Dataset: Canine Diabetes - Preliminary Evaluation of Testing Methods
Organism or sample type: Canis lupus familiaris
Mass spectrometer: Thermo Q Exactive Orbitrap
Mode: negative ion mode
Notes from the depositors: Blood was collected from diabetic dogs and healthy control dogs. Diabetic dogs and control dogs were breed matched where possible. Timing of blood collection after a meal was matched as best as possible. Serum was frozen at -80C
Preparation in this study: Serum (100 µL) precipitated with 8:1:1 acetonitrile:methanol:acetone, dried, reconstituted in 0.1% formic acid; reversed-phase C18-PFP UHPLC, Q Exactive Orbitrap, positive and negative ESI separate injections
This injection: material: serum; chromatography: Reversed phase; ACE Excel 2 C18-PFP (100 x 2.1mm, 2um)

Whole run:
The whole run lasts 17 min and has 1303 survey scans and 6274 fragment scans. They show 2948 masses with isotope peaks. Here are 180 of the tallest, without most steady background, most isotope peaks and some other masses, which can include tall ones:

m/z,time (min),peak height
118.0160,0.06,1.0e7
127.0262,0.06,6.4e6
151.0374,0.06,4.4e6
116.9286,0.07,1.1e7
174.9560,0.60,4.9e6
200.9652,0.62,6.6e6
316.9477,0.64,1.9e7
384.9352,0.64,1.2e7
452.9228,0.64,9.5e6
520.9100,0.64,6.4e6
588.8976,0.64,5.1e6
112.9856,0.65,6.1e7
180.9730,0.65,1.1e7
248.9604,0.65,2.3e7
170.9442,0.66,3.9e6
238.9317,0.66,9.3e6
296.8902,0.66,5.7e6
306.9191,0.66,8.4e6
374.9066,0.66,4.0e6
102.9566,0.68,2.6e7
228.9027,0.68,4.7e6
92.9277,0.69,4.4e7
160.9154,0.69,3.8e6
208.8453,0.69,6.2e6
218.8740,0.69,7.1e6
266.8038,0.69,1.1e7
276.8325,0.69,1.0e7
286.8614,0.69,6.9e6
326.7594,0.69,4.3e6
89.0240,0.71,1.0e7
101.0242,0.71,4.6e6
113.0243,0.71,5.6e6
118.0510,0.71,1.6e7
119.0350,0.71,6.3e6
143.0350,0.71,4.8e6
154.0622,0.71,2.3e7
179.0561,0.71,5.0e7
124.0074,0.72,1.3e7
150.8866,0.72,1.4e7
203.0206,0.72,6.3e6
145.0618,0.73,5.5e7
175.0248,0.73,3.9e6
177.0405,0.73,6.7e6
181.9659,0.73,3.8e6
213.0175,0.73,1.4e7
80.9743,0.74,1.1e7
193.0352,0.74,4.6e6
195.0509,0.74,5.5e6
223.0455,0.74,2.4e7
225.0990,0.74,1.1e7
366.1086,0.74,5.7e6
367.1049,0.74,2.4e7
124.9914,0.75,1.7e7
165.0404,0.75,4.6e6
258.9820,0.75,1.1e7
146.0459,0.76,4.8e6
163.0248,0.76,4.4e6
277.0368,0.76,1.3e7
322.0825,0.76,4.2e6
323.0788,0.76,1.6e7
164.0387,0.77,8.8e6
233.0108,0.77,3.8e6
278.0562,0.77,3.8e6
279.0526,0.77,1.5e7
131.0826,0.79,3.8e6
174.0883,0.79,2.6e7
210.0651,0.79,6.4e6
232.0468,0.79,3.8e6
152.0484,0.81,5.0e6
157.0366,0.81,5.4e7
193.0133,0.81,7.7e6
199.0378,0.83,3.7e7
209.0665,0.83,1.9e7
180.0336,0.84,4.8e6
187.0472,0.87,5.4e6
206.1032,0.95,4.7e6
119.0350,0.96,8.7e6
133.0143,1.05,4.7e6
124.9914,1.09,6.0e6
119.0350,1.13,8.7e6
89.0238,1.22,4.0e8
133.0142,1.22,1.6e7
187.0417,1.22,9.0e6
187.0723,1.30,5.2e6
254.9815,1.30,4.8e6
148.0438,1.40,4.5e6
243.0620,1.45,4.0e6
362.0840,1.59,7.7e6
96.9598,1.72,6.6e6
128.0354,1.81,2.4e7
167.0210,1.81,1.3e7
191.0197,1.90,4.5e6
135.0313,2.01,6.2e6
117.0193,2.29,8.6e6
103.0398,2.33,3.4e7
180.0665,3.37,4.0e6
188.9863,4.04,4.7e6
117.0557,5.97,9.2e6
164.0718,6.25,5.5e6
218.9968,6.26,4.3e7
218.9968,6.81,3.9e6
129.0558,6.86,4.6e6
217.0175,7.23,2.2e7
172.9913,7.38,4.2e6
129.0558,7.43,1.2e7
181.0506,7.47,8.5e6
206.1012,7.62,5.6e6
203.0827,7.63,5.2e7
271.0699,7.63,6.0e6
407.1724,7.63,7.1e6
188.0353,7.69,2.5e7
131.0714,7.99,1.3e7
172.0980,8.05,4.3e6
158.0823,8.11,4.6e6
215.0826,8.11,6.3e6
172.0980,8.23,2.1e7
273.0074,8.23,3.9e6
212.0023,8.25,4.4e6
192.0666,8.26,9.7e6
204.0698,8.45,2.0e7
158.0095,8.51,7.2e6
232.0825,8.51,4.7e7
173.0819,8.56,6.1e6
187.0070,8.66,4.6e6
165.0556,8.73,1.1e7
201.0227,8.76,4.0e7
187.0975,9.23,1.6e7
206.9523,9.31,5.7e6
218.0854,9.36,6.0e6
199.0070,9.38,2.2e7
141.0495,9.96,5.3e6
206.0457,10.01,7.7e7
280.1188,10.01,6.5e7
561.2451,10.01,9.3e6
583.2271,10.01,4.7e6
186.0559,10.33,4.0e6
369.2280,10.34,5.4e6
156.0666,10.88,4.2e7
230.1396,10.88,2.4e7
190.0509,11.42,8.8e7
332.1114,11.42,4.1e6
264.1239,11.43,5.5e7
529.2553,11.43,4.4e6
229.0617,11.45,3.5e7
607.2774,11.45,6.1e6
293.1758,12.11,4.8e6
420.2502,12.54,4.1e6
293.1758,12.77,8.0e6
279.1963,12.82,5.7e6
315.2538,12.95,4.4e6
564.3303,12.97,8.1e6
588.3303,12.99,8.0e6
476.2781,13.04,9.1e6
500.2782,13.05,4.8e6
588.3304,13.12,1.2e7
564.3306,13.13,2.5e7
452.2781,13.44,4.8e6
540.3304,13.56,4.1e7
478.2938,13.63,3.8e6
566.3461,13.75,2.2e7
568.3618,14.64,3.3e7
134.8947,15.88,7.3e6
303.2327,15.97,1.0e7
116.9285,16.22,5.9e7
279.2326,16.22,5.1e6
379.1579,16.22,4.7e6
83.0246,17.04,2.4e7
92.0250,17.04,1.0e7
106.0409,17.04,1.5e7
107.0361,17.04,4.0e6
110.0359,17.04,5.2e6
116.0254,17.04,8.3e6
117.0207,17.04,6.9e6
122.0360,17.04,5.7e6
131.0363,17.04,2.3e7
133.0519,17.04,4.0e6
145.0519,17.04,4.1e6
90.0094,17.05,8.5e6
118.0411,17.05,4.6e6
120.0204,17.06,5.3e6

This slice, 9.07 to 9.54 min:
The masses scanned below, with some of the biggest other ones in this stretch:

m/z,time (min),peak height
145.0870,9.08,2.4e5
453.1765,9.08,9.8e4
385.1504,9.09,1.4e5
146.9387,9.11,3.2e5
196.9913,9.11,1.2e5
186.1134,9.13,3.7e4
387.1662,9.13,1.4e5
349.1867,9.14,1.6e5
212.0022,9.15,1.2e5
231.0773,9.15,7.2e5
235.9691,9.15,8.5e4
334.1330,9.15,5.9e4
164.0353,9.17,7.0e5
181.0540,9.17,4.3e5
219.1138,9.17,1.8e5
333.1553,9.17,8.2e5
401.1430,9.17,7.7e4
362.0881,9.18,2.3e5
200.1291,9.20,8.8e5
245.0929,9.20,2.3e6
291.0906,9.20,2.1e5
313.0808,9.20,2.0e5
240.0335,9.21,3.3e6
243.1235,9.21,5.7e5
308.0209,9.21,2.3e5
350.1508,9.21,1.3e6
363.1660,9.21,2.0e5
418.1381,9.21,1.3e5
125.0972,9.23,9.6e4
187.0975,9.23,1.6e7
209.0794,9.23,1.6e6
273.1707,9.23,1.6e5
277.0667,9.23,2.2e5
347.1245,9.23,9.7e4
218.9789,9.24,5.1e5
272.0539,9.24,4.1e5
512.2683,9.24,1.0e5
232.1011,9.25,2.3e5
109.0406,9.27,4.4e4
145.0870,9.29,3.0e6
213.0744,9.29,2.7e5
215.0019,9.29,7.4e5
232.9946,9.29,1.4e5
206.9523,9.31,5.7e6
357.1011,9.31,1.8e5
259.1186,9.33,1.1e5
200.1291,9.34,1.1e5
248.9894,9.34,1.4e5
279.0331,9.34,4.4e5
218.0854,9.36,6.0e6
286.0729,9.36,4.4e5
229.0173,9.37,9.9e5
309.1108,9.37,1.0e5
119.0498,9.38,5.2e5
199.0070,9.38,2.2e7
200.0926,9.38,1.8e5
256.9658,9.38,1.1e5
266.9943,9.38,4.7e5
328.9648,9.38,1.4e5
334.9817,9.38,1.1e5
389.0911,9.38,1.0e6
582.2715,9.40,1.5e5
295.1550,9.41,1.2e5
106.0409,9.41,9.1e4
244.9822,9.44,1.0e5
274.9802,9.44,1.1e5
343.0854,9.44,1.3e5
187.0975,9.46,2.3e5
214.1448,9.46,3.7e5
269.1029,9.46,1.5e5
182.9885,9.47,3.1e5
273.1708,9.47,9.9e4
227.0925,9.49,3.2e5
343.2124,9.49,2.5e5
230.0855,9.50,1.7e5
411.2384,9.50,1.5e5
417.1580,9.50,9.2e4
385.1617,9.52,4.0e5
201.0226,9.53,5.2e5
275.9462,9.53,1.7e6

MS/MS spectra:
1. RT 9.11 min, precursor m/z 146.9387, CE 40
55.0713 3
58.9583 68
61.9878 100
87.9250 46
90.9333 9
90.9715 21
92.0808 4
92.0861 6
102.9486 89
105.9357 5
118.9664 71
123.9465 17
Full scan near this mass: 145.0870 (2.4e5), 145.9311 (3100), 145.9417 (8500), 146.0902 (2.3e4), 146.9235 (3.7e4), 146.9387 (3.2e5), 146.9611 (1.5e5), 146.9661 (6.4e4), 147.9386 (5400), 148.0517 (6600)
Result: Likely inorganic or metal-containing ion.

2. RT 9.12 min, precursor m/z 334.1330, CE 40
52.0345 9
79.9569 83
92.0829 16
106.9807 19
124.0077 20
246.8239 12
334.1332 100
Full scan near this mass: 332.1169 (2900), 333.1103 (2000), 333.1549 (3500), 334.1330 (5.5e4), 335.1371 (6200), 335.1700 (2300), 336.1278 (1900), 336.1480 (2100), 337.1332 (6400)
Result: Best ion formula, uncertain: C14H24NO6S-.
Peaks:
  334.1332 precursor
  124.0077 C2H6NO3S-
  106.9807 C2H3O3S-

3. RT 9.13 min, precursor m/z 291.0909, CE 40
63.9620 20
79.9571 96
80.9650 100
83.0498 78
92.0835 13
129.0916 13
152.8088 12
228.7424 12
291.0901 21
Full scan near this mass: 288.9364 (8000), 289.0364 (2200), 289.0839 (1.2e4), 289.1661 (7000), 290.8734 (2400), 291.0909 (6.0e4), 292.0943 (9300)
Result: Likely formula C12H20O6S ([M-H]-, ion C12H19O6S-).
Peaks:
  291.0901 precursor
  129.0916 C7H13O2-
  83.0498 C5H7O-
  80.9650 HO3S-

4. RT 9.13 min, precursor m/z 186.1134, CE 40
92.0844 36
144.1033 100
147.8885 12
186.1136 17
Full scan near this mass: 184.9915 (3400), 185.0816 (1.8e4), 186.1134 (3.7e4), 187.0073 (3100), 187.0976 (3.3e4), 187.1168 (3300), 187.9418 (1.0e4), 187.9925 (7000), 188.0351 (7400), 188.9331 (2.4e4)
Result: Likely formula C9H17NO3 ([M-H]-, ion C9H16NO3-). Class: Carboxylic acids and derivatives.
Peaks:
  186.1136 precursor
  144.1033 C7H14NO2-
Chance of each structure for C9H17NO3 [M-H]-:
  2-acetamidoheptanoic acid, CCCCCC(NC(C)=O)C(=O)O: 23%
  2-acetamido-5-methylhexanoic acid, CC(=O)NC(CCC(C)C)C(=O)O: 4%
  none of these: 73%

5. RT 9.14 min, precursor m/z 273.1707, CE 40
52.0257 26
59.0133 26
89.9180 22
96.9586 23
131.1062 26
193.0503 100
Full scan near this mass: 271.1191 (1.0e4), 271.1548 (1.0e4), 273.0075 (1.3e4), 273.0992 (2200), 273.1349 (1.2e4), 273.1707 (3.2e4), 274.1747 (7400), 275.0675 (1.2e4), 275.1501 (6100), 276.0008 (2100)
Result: Best ion formula, uncertain: C14H25O5-. Some main peaks are unassigned, so the spectrum may be mixed.

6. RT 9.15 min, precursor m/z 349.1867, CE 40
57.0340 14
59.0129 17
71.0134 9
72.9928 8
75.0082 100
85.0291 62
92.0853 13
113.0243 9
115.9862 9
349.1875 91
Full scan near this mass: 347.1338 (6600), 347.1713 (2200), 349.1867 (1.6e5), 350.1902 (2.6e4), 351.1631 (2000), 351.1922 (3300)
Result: Likely formula C16H30O8 ([M-H]-, ion C16H29O8-).
Peaks:
  349.1875 precursor
  113.0243 C5H5O3-
  85.0291 C4H5O2-
  75.0082 C2H3O3-
  72.9928 C2HO3-
  71.0134 C3H3O2-
  59.0129 C2H3O2-
  57.0340 C3H5O-

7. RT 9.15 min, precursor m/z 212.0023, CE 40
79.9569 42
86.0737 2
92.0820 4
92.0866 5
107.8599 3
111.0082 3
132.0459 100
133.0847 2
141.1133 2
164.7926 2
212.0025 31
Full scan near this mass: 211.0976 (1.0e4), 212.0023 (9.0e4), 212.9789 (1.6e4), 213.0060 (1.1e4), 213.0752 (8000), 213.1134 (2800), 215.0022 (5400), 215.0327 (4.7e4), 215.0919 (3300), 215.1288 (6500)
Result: Tentatively Indoxyl sulfate, O=S(=O)(O)Oc1c[nH]c2ccccc12 or a related isomer (C8H7NO4S, [M-H]-). Class: Organic sulfuric acids and derivatives.
Peaks:
  212.0025 precursor
  132.0459 C8H6NO-
Chance of each structure for C8H7NO4S [M-H]-:
  Indoxyl sulfate, O=S(=O)(O)Oc1c[nH]c2ccccc12: 10%
  1H-indol-7-yl hydrogen sulfate, O=S(=O)(O)Oc1cccc2cc[nH]c12: 10%
  O=S(=O)(O)Oc1ccc2[nH]ccc2c1 (in silico): 4%
  none of these: 76%

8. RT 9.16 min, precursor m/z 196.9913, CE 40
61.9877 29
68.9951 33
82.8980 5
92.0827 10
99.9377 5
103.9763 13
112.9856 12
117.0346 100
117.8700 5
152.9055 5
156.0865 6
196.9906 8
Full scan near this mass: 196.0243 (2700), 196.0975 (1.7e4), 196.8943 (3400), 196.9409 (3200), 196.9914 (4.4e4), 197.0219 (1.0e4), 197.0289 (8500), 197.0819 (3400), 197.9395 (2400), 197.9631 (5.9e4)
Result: Best ion formula, uncertain: C8H5O4S-. This ion alone may not settle the call.
Peaks:
  196.9906 precursor
  117.0346 C8H5O-

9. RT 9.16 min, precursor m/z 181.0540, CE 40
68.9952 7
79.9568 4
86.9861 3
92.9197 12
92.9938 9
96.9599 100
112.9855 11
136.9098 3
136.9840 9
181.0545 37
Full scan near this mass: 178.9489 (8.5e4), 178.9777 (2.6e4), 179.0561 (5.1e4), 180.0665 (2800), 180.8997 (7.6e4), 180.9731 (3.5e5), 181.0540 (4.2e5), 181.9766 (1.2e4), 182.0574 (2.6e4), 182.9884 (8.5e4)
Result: The ion is C6H13O4S-. Class: Organic sulfuric acids and derivatives.
Peaks:
  181.0545 precursor
  96.9599 HO4S-

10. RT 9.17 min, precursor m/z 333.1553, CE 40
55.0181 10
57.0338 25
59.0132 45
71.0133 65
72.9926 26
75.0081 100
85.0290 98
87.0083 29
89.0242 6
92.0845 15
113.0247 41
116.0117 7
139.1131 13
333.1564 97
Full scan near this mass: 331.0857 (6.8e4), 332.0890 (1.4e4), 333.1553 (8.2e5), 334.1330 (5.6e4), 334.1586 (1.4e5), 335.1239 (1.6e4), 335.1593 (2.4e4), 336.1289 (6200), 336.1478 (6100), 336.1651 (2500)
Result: Likely formula C15H26O8 ([M-H]-, ion C15H25O8-).
Peaks:
  333.1564 precursor
  139.1131 C9H15O-
  113.0247 C5H5O3-
  89.0242 C3H5O3-
  87.0083 C3H3O3-
  85.0290 C4H5O2-
  75.0081 C2H3O3-
  72.9926 C2HO3-
  71.0133 C3H3O2-
  59.0132 C2H3O2-
  57.0338 C3H5O-
  55.0181 C3H3O-

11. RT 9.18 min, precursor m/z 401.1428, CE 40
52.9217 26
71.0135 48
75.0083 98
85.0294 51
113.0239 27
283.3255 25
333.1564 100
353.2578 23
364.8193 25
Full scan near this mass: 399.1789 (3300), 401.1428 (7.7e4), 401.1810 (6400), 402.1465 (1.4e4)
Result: Appears at about the same time as scan 10, and together they fit one molecule, C15H26O8, as [M-H]- there and [M-H+HCOONa]- here. The ion is then C16H26NaO10-.
Peaks:
  333.1564 C15H25O8-
  113.0239 C5H5O3-
  85.0294 C4H5O2-
  75.0083 C2H3O3-
  71.0135 C3H3O2-

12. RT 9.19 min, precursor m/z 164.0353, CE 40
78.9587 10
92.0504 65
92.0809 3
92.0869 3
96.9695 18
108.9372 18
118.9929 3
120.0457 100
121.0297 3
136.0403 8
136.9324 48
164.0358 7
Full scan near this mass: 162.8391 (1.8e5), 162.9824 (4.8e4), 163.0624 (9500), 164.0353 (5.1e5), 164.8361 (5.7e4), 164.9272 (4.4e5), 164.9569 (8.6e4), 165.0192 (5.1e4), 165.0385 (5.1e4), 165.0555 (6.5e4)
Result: Likely formula C8H7NO3 ([M-H]-, ion C8H6NO3-).
Peaks:
  164.0358 precursor
  136.0403 C7H6NO2-
  120.0457 C7H6NO-
  92.0504 C6H6N-
Chance of each structure for C8H7NO3 [M-H]-:
  Formylanthranilic acid, O=CNc1ccccc1C(=O)O: 17%
  none of these: 83%

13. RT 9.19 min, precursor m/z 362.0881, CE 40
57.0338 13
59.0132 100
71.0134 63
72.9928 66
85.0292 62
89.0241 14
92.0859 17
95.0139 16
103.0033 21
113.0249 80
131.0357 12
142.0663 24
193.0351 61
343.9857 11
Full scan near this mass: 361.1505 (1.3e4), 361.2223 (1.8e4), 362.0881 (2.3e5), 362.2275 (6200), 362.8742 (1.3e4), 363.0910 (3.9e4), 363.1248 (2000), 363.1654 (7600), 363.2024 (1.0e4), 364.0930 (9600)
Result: Likely formula C17H17NO8 ([M-H]-, ion C17H16NO8-).
Peaks:
  193.0351 C6H9O7-
  142.0663 C10H8N-
  131.0357 C5H7O4-
  113.0249 C5H5O3-
  103.0033 C3H3O4-
  95.0139 C5H3O2-
  89.0241 C3H5O3-
  85.0292 C4H5O2-
  72.9928 C2HO3-
  71.0134 C3H3O2-
  59.0132 C2H3O2-
  57.0338 C3H5O-

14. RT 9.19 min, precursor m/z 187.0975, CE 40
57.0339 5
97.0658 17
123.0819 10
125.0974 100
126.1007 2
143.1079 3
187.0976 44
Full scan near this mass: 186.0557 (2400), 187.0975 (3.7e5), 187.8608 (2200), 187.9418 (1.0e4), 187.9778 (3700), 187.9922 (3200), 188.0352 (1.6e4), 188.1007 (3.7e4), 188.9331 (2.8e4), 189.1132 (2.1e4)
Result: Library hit: Azelaic acid; C9H16O4; [M-H]-; O=C(O)CCCCCCCC(=O)O. (Lipids and lipid-like molecules > Fatty Acyls).
Peaks:
  187.0976 precursor
  143.1079 C8H15O2-
  125.0974 C8H13O-
  123.0819 C8H11O-
  97.0658 C6H9O-
  57.0339 C3H5O-

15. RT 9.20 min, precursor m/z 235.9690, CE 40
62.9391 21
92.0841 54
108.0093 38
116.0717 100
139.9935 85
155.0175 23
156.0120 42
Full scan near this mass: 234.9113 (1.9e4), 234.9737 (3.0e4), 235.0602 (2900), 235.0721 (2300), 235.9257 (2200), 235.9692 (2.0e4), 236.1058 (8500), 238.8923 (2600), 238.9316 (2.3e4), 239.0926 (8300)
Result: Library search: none. No confident formula. Mass differences fit SO3 to 156.0120.

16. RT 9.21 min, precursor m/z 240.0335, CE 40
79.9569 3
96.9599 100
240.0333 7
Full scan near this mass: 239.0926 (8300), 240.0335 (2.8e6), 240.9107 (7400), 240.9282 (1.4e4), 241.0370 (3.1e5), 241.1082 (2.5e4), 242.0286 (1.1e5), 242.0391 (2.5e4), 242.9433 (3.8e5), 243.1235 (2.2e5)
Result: Likely formula C10H11NO4S ([M-H]-, ion C10H10NO4S-).
Peaks:
  240.0333 precursor
  96.9599 HO4S-
Chance of each structure for C10H11NO4S [M-H]-:
  O=S(=O)(O)OCCc1c[nH]c2ccccc12 (in silico): 11%
  O=S(=O)(O)OCCc1cc2ccccc2[nH]1 (in silico): 5%
  none of these: 84%

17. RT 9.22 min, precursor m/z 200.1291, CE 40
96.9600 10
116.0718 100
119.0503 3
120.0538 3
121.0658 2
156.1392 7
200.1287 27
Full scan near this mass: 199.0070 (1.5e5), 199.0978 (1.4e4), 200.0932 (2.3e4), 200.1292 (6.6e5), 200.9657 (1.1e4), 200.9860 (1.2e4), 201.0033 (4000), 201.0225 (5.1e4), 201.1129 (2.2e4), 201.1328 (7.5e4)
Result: Likely formula C10H19NO3 ([M-H]-, ion C10H18NO3-).
Peaks:
  200.1287 precursor
  156.1392 C9H18NO-
  116.0718 C5H10NO2-
Chance of each structure for C10H19NO3 [M-H]-:
  CC(C)CC(=O)NC(C(=O)O)C(C)C: 20%
  Val-C5:0, CCCCC(=O)NC(C(=O)O)C(C)C: 8%
  none of these: 72%

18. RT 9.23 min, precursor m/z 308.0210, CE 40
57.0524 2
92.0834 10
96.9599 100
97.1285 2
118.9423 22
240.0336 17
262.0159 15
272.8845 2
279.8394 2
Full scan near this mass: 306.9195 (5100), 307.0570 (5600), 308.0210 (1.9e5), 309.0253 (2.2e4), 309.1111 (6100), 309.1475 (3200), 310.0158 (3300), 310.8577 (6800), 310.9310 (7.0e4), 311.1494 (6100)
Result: Elutes with scan 16, and together they fit one molecule, C10H11NO4S, as [M-H]- there and [M-H+HCOONa]- here. So this ion is probably C11H11NNaO6S-.
Peaks:
  262.0159 C10H9NNaO4S-
  240.0336 C10H10NO4S-
  96.9599 HO4S-

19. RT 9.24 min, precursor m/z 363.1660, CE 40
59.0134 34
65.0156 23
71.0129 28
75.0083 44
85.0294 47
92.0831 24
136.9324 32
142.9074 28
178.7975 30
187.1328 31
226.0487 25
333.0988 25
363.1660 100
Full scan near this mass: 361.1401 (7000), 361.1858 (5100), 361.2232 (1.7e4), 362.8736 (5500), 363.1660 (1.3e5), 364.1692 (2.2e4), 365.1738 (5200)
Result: Best ion formula, uncertain: C16H27O9-. This ion alone may not settle the call.

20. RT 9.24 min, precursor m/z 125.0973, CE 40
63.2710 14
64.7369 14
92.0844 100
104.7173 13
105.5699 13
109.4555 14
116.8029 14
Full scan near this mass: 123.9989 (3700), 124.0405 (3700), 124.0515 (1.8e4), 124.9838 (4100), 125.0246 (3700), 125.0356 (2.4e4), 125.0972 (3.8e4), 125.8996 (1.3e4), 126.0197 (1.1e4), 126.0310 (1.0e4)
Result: Comes out with scan 14, which has this ion among its fragments, so it may be a piece formed before the scan. Going by this scan only: The ion is C8H13O-. Possibly formed in the source. Some main peaks are unassigned, so the spectrum may be mixed. The spectrum may be mixed.

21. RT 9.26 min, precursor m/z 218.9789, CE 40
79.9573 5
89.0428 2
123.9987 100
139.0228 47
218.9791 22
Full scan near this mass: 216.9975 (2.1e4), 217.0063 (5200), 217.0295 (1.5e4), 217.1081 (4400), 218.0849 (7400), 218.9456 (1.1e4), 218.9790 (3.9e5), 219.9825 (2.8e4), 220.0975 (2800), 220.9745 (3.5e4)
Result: Best ion formula, uncertain: C7H7O4S2-.
Peaks:
  218.9791 precursor
  139.0228 C7H7OS-
  123.9987 C6H4OS-•

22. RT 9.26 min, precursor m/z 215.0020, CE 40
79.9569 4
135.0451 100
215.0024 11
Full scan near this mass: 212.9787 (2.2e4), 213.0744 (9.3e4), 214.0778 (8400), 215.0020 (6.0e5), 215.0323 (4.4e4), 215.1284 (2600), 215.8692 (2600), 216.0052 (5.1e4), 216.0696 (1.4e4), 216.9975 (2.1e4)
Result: Likely formula C8H8O5S ([M-H]-, ion C8H7O5S-). Class: Organic sulfuric acids and derivatives.
Peaks:
  215.0024 precursor
  135.0451 C8H7O2-
Chance of each structure for C8H8O5S [M-H]-:
  (5-ethenyl-2-hydroxyphenyl)oxidanesulfonic acid, C=Cc1ccc(O)c(OS(=O)(=O)O)c1: 21%
  (4-ethenyl-2-hydroxyphenyl) hydrogen sulfate, C=Cc1ccc(OS(=O)(=O)O)c(O)c1 (in silico): 4%
  none of these: 75%

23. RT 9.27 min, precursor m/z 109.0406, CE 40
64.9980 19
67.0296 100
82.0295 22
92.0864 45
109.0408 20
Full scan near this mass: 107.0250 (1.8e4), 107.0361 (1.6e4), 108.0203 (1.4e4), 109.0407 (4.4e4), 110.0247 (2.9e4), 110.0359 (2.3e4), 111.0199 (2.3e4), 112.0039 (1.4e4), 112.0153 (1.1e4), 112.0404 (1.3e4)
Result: Likely formula C5H6N2O ([M-H]-, ion C5H5N2O-).
Peaks:
  109.0408 precursor
  82.0295 C4H4NO-
  67.0296 C3H3N2-
Chance of each structure for C5H6N2O [M-H]-:
  N-[(Z)-2-cyanoethenyl]acetamide, CC(=O)NC=CC#N: 43%
  N-(1-cyanoethenyl)acetamide, C=C(C#N)NC(C)=O: 8%
  none of these: 49%

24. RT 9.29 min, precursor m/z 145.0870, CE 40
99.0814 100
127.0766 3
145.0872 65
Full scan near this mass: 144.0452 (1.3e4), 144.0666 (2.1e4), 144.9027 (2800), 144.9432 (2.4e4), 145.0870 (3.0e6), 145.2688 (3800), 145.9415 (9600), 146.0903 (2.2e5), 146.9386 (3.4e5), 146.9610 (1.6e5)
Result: The ion is C7H13O3-.
Peaks:
  145.0872 precursor
  99.0814 C6H11O-

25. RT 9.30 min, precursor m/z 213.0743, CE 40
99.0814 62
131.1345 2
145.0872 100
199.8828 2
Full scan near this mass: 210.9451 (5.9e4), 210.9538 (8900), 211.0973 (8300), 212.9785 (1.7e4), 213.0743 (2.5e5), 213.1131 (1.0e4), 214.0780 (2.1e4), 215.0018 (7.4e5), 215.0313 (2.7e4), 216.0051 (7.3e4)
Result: Likely formula C7H14O3 ([M-H+HCOONa]-, ion C8H14NaO5-). This ion alone may not settle the call.
Peaks:
  145.0872 C7H13O3-
  99.0814 C6H11O-

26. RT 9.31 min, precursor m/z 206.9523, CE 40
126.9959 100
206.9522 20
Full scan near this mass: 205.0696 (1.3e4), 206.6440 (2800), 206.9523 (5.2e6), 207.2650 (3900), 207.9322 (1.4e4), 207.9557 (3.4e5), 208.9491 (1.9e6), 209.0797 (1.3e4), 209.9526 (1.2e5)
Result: Likely formula C6H5ClO4S ([M-H]-, ion C6H4ClO4S-).
Peaks:
  206.9522 precursor
  126.9959 C6H4ClO-

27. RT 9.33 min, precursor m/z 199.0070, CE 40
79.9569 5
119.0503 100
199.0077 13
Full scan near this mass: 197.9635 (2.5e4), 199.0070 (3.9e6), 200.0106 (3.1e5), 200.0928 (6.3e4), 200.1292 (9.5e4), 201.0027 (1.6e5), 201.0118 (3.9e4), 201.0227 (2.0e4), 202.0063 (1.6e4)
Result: Likely formula C8H8O4S ([M-H]-, ion C8H7O4S-). Class: Organic sulfuric acids and derivatives.
Peaks:
  199.0077 precursor
  119.0503 C8H7O-
Chance of each structure for C8H8O4S [M-H]-:
  (3-ethenylphenyl)oxidanesulfonic acid, C=Cc1cccc(OS(=O)(=O)O)c1: 19%
  4-vinylphenol sulfate, C=Cc1ccc(OS(=O)(=O)O)cc1: 9%
  2-phenylethenyl hydrogen sulfate, O=S(=O)(O)OC=Cc1ccccc1: 4%
  none of these: 68%

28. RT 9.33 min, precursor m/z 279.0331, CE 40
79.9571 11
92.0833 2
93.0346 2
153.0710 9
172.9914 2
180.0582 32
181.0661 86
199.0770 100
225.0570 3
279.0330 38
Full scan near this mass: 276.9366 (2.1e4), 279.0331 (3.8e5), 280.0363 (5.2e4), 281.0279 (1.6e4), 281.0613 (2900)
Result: Likely formula C13H12O5S ([M-H]-, ion C13H11O5S-). Class: Organic sulfuric acids and derivatives.
Peaks:
  279.0330 precursor
  199.0770 C13H11O2-
  181.0661 C13H9O-
  180.0582 C13H8O-•
  153.0710 C12H9-
Chance of each structure for C13H12O5S [M-H]-:
  O=S(=O)(O)Oc1ccc(C(O)c2ccccc2)cc1 (in silico): 17%
  none of these: 83%

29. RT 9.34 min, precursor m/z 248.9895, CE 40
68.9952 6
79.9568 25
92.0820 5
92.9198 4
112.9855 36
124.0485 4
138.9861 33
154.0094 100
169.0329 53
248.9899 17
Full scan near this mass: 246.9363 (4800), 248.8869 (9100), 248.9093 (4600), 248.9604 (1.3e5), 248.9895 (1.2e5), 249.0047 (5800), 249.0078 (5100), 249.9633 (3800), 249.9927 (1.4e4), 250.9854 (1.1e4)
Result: Likely formula C8H10O5S2 ([M-H]-, ion C8H9O5S2-). Class: Organic sulfuric acids and derivatives.
Peaks:
  248.9899 precursor
  169.0329 C8H9O2S-
  154.0094 C7H6O2S-•

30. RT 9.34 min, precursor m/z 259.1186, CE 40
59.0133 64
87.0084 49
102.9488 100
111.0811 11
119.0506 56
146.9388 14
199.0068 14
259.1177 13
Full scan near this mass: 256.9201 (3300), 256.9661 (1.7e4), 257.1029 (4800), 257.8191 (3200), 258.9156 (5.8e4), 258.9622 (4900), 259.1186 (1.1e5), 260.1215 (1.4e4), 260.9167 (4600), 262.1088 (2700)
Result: Best ion formula, uncertain: C12H19O6-.
Peaks:
  259.1177 precursor
  119.0506 C8H7O-
  111.0811 C7H11O-
  87.0084 C3H3O3-
  59.0133 C2H3O2-

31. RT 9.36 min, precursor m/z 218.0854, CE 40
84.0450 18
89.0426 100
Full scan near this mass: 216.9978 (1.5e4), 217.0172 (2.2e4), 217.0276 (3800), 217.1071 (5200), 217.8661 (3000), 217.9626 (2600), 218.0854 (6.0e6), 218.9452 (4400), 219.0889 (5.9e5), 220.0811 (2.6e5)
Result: Likely formula C9H17NO3S ([M-H]-, ion C9H16NO3S-). Class: Carboxylic acids and derivatives.
Peaks:
  89.0426 C4H9S-
  84.0450 C4H6NO-

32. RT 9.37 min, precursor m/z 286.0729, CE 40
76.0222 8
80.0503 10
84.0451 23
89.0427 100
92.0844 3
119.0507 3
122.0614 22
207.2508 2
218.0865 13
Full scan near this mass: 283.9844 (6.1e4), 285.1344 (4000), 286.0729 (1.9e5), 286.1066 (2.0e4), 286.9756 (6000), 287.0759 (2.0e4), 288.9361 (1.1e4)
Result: Comes out with scan 31, and the two masses fit one molecule, C9H17NO3S, as [M-H]- there and [M-H+HCOONa]- here. That would make the ion C10H17NNaO5S-.
Peaks:
  218.0865 C9H16NO3S-
  122.0614 C7H8NO-
  89.0427 C4H9S-
  84.0451 C4H6NO-
  80.0503 C5H6N-
  76.0222 C2H6NS-

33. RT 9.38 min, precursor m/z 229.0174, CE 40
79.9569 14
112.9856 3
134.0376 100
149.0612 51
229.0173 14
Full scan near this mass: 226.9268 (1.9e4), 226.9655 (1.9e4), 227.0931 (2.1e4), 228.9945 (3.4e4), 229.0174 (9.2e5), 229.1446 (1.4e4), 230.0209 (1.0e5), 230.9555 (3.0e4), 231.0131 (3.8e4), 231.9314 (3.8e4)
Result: Likely formula C9H10O5S ([M-H]-, ion C9H9O5S-).
Peaks:
  229.0173 precursor
  149.0612 C9H9O2-
  134.0376 C8H6O2-•
Chance of each structure for C9H10O5S [M-H]-:
  4-vinylguaiacol sulfate, C=Cc1ccc(OS(=O)(=O)O)c(OC)c1: 49%
  none of these: 51%

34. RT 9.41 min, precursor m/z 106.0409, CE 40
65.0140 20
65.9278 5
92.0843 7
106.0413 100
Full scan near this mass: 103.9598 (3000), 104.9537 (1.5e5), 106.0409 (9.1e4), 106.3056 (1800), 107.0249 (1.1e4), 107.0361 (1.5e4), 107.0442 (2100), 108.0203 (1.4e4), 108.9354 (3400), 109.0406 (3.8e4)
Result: Likely formula C5H5N3 ([M-H]-, ion C5H4N3-).
Peaks:
  106.0413 precursor
  65.0140 C3HN2-

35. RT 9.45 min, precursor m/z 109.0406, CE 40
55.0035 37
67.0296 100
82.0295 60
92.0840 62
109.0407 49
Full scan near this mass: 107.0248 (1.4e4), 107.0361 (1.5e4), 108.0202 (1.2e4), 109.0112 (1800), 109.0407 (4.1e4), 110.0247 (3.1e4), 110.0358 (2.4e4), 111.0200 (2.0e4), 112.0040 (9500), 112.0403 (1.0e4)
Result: Likely formula C5H6N2O ([M-H]-, ion C5H5N2O-).
Peaks:
  109.0407 precursor
  82.0295 C4H4NO-
  67.0296 C3H3N2-
Chance of each structure for C5H6N2O [M-H]-:
  N-[(Z)-2-cyanoethenyl]acetamide, CC(=O)NC=CC#N: 43%
  N-(1-cyanoethenyl)acetamide, C=C(C#N)NC(C)=O: 8%
  none of these: 49%

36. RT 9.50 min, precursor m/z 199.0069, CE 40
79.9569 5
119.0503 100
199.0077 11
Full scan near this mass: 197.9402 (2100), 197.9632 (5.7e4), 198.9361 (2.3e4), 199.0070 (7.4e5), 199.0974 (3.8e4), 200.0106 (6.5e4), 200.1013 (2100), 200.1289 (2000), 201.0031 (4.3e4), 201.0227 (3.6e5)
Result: Likely formula C8H8O4S ([M-H]-, ion C8H7O4S-).
Peaks:
  199.0077 precursor
  119.0503 C8H7O-
Chance of each structure for C8H8O4S [M-H]-:
  (3-ethenylphenyl)oxidanesulfonic acid, C=Cc1cccc(OS(=O)(=O)O)c1: 19%
  4-vinylphenol sulfate, C=Cc1ccc(OS(=O)(=O)O)cc1: 9%
  2-phenylethenyl hydrogen sulfate, O=S(=O)(O)OC=Cc1ccccc1: 4%
  none of these: 68%

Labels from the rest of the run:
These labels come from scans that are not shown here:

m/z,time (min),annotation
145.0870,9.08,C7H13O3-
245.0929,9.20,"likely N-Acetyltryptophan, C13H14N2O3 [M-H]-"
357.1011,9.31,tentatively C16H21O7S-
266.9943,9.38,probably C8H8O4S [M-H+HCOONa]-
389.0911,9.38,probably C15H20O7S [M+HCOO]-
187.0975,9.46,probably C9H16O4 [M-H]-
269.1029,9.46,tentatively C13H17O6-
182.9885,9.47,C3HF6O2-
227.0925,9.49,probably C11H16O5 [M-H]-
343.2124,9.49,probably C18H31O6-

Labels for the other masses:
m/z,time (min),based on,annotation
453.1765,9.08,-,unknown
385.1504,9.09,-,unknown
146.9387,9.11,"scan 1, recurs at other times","probably an inorganic or metal-containing ion (perhaps background, or a peak's tail)"
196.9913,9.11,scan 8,tentatively C8H5O4S-
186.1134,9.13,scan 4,probably C9H17NO3 [M-H]-
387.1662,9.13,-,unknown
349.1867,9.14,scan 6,probably C16H30O8 [M-H]-
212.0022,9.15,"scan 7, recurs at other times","tentatively Indoxyl sulfate or an isomer, C8H7NO4S [M-H]- (perhaps background, or a peak's tail)"
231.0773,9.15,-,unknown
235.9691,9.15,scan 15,unknown
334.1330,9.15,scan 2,tentatively C14H24NO6S-
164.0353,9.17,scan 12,probably C8H7NO3 [M-H]-
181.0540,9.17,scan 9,C6H13O4S-
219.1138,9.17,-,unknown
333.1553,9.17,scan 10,probably C15H26O8 [M-H]-
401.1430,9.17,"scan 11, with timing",probably [M-H+HCOONa]- of the molecule that gives 333.1553 (C15H26O8)
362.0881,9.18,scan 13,probably C17H17NO8 [M-H]-
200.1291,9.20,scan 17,probably C10H19NO3 [M-H]-
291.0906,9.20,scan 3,probably C12H20O6S [M-H]-
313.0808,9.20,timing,probably [M-H+HCOONa]- of the molecule that gives 245.0929 (likely N-Acetyltryptophan)
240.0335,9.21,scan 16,probably C10H11NO4S [M-H]-
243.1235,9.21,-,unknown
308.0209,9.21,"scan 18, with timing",probably [M-H+HCOONa]- of the molecule that gives 240.0335 (C10H11NO4S)
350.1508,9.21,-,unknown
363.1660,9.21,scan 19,tentatively C16H27O9-
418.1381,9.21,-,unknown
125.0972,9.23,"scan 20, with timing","C8H13O-, probably an in-source fragment of the molecule that gives 187.0975 (putatively Azelaic acid)"
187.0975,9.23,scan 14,"putatively Azelaic acid, C9H16O4 [M-H]-"
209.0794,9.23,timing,probably [M+Na-2H]- of the molecule that gives 187.0975 (putatively Azelaic acid)
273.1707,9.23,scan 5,tentatively C14H25O5- (the spectrum may be mixed)
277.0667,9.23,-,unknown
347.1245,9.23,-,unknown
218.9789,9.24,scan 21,tentatively C7H7O4S2-
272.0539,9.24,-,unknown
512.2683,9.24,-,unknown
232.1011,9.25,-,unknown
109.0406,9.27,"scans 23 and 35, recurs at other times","probably C5H6N2O [M-H]- (perhaps background, or a peak's tail)"
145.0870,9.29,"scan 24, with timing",probably [M-H]- of the molecule that gives 213.0744 (C7H14O3)
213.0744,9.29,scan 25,probably C7H14O3 [M-H+HCOONa]-
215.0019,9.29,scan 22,probably C8H8O5S [M-H]-
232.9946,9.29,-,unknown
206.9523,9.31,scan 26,probably C6H5ClO4S [M-H]-
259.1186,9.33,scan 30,tentatively C12H19O6-
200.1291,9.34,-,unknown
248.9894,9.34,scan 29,probably C8H10O5S2 [M-H]-
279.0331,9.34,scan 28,probably C13H12O5S [M-H]-
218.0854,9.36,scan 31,probably C9H17NO3S [M-H]-
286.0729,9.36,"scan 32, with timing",probably [M-H+HCOONa]- of the molecule that gives 218.0854 (C9H17NO3S)
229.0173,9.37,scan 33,probably C9H10O5S [M-H]-
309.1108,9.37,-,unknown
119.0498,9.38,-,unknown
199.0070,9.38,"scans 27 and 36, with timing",probably [M-H]- of the molecule that gives 266.9943 (C8H8O4S)
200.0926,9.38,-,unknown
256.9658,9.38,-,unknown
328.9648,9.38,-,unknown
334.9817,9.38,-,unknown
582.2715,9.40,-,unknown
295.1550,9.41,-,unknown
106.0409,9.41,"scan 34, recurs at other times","probably C5H5N3 [M-H]- (perhaps background, or a peak's tail)"
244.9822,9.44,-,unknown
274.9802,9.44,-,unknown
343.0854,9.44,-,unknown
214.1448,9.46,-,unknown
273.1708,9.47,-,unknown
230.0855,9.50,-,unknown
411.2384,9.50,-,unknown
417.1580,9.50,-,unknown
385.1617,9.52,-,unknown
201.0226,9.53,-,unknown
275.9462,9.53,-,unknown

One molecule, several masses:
- At 9.17 min, 2 masses probably come from one molecule, C15H26O8: 333.1553 [M-H]- and 401.1430 [M-H+HCOONa]-.
- At 9.20 min, 2 masses probably come from one molecule, likely N-Acetyltryptophan (C13H14N2O3): 245.0929 [M-H]- and 313.0808 [M-H+HCOONa]-.
- At 9.21 min, 2 masses probably come from one molecule, C10H11NO4S: 240.0335 [M-H]- and 308.0209 [M-H+HCOONa]-.
- At 9.23 min, 3 masses probably come from one molecule, putatively Azelaic acid (C9H16O4): 187.0975 [M-H]-, 209.0794 [M+Na-2H]- and 125.0972 fragment.
- At 9.29 min, 2 masses probably come from one molecule, C7H14O3: 213.0744 [M-H+HCOONa]- and 145.0870 [M-H]-.
- At 9.36 min, 2 masses probably come from one molecule, C9H17NO3S: 218.0854 [M-H]- and 286.0729 [M-H+HCOONa]-.
- At 9.38 min, 2 masses probably come from one molecule, C8H8O4S: 266.9943 [M-H+HCOONa]- and 199.0070 [M-H]-.